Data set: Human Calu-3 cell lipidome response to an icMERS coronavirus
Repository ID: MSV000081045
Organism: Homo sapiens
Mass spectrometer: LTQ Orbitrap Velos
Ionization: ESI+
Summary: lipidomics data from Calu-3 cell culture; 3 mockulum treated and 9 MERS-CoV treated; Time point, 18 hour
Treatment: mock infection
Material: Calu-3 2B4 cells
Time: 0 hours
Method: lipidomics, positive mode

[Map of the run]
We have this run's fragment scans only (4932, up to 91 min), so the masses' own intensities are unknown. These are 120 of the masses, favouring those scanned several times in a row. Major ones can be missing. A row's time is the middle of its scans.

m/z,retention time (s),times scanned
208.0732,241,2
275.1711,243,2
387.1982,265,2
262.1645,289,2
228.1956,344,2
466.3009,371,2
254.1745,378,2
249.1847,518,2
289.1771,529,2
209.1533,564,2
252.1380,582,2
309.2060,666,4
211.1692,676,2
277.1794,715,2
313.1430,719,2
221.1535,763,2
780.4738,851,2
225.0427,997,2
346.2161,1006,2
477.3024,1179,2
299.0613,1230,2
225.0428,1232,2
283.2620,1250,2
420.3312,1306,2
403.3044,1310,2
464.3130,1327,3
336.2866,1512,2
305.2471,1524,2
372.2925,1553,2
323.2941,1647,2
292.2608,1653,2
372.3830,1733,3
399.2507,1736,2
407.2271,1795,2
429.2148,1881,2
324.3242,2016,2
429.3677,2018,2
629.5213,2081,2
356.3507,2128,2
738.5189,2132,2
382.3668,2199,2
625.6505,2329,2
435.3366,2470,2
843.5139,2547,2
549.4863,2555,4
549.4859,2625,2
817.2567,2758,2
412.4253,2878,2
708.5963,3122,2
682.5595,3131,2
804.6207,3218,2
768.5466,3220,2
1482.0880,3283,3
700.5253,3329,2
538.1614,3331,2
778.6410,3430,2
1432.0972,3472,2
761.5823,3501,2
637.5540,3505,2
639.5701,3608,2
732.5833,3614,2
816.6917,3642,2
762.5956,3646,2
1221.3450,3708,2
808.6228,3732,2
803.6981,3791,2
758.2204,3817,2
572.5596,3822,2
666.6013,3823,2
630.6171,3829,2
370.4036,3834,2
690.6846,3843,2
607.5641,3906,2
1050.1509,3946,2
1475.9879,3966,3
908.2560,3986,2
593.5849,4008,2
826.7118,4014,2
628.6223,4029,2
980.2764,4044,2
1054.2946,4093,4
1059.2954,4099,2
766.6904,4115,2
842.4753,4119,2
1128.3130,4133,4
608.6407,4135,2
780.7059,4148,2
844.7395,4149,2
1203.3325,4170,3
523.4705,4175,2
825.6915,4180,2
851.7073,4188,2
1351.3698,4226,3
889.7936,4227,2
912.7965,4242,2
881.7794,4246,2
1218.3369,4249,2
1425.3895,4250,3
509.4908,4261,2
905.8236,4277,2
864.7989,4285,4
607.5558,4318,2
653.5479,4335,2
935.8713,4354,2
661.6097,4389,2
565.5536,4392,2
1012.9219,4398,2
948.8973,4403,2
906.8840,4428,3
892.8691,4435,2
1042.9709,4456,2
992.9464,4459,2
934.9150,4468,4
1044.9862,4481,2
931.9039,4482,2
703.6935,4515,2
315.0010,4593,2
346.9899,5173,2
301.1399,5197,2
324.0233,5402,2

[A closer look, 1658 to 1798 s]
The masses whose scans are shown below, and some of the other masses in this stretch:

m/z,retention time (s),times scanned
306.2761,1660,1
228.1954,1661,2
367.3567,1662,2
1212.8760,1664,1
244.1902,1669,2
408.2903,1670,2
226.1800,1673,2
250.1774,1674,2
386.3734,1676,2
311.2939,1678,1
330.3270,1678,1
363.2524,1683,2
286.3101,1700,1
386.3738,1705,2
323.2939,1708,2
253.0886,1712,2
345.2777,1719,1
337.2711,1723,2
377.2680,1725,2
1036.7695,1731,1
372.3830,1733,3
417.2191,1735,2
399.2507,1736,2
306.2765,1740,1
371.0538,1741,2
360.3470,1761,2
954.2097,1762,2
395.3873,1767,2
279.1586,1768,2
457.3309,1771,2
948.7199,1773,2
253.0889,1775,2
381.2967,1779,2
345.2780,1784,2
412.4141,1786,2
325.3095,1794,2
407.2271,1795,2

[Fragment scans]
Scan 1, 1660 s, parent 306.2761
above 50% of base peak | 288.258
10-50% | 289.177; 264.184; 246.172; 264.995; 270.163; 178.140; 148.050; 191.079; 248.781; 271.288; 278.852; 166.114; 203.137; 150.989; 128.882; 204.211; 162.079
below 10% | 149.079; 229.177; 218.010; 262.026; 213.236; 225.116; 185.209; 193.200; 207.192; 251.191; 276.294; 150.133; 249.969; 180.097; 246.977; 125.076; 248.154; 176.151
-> Composition C18H37NNaO+; not identified further. Another ion of the same compound would help confirm this. Some main peaks are unassigned, so the spectrum may be mixed.

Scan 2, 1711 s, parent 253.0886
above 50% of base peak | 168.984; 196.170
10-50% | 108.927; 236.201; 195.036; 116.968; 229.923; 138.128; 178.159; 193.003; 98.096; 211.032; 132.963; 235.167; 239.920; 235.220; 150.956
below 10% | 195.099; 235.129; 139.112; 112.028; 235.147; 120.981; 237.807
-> Small ions: 139.112 C9H15O+. Formula: undetermined. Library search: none.

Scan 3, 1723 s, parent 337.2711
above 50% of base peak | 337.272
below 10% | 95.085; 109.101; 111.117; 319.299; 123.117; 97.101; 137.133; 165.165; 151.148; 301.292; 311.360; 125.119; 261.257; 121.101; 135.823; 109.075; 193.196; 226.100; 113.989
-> Best ion formula, uncertain: C19H38NaO3+. Another ion of the same compound would help confirm this.
Peak formulas, by exact mass: m/z 95.085 C7H11+; m/z 97.101 C7H13+; m/z 109.101 C8H13+; m/z 111.117 C8H15+; m/z 121.101 C9H13+; m/z 123.117 C9H15+; m/z 137.133 C10H17+; m/z 151.148 C11H19+; m/z 193.196 C14H25+; m/z 337.272 precursor

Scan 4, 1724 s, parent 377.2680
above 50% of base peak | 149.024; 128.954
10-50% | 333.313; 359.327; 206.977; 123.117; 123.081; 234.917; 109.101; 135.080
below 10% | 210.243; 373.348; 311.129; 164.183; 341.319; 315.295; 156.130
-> Small ions: 123.117 C9H15+, 123.081 C8H11O+, 109.101 C8H13+. Formula: undetermined. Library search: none.

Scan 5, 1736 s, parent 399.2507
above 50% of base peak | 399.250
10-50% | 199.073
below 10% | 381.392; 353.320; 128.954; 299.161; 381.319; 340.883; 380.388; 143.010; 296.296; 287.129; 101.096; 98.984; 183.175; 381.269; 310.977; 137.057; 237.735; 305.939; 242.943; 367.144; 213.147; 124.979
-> Tentatively Tri(butoxyethyl)phosphate, CCCCOCCOP(=O)(OCCOCCCC)OCCOCCCC or a related isomer (C18H39O7P, [M+H]+).

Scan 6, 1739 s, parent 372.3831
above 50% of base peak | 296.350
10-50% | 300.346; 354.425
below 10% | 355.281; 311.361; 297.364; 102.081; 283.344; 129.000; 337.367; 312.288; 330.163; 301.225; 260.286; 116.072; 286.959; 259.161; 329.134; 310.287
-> Composition C23H50NO2+; not identified further. A better scan would help confirm this.

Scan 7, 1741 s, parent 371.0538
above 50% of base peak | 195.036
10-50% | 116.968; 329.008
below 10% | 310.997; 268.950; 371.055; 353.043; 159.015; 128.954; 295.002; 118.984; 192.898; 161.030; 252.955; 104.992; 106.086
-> Likely metal adduct ion.

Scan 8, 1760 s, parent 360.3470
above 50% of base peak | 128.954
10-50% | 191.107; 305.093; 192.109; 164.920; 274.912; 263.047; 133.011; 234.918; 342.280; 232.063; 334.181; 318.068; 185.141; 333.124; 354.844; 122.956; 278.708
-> Best ion formula, uncertain: C21H46NO3+. A better scan would help confirm this.

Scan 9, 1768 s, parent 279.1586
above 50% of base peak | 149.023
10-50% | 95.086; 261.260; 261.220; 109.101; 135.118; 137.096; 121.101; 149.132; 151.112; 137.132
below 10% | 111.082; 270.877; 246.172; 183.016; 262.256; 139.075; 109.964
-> Likely formula C16H22O4 ([M+H]+, ion C16H23O4+).
Peak formulas, by exact mass: m/z 95.086 C7H11+; m/z 109.101 C8H13+; m/z 121.101 C9H13+; m/z 135.118 C10H15+; m/z 137.096 C9H13O+; m/z 139.075 C8H11O2+; m/z 149.023 C8H5O3+; m/z 149.132 C11H17+; m/z 151.112 C10H15O+

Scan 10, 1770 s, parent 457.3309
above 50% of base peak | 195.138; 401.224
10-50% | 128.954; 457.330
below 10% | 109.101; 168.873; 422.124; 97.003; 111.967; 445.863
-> Best ion formula, uncertain: C29H45O4+. A better scan would help confirm this.
Peak formulas, by exact mass: m/z 109.101 C8H13+; m/z 195.138 C12H19O2+; m/z 457.330 precursor

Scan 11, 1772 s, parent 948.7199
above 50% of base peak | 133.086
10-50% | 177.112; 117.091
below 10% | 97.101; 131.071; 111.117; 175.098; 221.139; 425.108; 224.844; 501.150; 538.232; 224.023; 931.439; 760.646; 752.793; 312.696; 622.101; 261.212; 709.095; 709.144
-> Tentatively CCCCCCCCCCCCCCCCCCOCCOCCOCCOCCOCCOCCOCCOCCOCCOCCOCCOCCOCCOCCOCCO or a related isomer (C48H98O16, [M+NH4]+). Class: Organooxygen compounds.
Peak formulas, by exact mass: m/z 97.101 C7H13+; m/z 117.091 C6H13O2+; m/z 131.071 C6H11O3+; m/z 133.086 C6H13O3+; m/z 177.112 C8H17O4+

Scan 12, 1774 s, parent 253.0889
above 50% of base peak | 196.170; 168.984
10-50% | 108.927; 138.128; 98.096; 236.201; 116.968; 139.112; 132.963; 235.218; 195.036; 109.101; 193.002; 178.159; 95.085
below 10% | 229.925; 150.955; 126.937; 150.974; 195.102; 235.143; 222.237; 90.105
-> Small ions: 139.112 C9H15O+, 109.101 C8H13+, 95.085 C7H11+. Formula: undetermined. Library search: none.

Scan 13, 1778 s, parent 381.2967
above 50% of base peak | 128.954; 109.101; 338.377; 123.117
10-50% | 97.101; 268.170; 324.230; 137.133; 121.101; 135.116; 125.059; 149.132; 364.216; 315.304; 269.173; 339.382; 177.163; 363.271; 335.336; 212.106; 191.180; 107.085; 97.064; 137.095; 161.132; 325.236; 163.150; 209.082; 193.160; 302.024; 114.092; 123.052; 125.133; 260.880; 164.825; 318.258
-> Small ions: 161.132 C12H17+, 149.132 C11H17+, 137.133 C10H17+, 135.116 C10H15+, 125.133 C9H17+, 123.117 C9H15+, 121.101 C9H13+, 114.092 C6H12NO+, 109.101 C8H13+, 107.085 C8H11+, 97.101 C7H13+. Formula: undetermined. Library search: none.

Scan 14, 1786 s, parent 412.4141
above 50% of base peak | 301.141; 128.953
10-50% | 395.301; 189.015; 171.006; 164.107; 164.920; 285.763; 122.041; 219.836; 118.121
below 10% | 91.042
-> Best ion formula, uncertain: C26H54NO2+. A better scan would help confirm this. Some main peaks are unassigned, so the spectrum may be mixed.

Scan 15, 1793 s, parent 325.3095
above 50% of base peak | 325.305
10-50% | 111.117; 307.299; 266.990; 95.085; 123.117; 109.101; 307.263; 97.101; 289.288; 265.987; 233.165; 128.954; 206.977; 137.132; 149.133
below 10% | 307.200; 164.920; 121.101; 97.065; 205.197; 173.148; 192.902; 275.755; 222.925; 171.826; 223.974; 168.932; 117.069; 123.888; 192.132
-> Best ion formula, uncertain: C21H41O2+.
Peak formulas, by exact mass: m/z 95.085 C7H11+; m/z 97.065 C6H9O+; m/z 97.101 C7H13+; m/z 109.101 C8H13+; m/z 111.117 C8H15+; m/z 121.101 C9H13+; m/z 123.117 C9H15+; m/z 137.132 C10H17+; m/z 149.133 C11H17+; m/z 289.288 C21H37+ (loss of 2 H2O); m/z 307.299 C21H39O+ (loss of H2O)

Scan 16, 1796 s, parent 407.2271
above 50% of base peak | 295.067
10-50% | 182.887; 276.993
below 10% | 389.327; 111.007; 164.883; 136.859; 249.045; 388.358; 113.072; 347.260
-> Composition C20H39O4S2+; not identified further. A better scan would help confirm this. Some main peaks are unassigned, so the spectrum may be mixed.

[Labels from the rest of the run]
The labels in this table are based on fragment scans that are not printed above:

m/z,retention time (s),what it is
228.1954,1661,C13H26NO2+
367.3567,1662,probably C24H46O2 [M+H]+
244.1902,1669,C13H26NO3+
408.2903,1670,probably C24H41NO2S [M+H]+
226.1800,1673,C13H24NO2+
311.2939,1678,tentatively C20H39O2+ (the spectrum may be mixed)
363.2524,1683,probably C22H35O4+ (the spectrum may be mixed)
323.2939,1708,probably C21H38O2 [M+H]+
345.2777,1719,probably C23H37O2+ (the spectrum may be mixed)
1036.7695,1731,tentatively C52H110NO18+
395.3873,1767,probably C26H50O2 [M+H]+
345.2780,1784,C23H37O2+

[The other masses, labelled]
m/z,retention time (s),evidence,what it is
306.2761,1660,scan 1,probably C18H37NNaO+ (the spectrum may be mixed)
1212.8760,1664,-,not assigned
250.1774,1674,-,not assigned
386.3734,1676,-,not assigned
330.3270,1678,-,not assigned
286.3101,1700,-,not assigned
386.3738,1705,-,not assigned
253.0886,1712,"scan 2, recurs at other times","not assigned (perhaps background, or a peak's tail)"
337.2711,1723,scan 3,tentatively C19H38NaO3+
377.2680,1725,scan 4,not assigned
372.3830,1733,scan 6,probably C23H50NO2+
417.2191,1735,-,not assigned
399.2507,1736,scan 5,"tentatively Tri(butoxyethyl)phosphate or an isomer, C18H39O7P [M+H]+, usually a lab contaminant"
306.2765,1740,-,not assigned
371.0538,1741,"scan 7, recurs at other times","probably a metal adduct ion (perhaps background, or a peak's tail)"
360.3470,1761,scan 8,tentatively C21H46NO3+
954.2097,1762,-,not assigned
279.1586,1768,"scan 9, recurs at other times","probably C16H22O4 [M+H]+ (perhaps background, or a peak's tail)"
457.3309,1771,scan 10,tentatively C29H45O4+
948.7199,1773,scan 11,"tentatively CCCCCCCCCCCCCCCCCCOCCOCCOCCOCCOCCOCCOCCOCCOCCOCCOCCOCCOCCOCCOCCO or an isomer, C48H98O16 [M+NH4]+, usually a lab contaminant"
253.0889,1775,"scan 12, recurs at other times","not assigned (perhaps background, or a peak's tail)"
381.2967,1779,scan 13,not assigned
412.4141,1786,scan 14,tentatively C26H54NO2+ (the spectrum may be mixed)
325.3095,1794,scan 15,tentatively C21H41O2+
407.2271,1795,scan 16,probably C20H39O4S2+ (the spectrum may be mixed)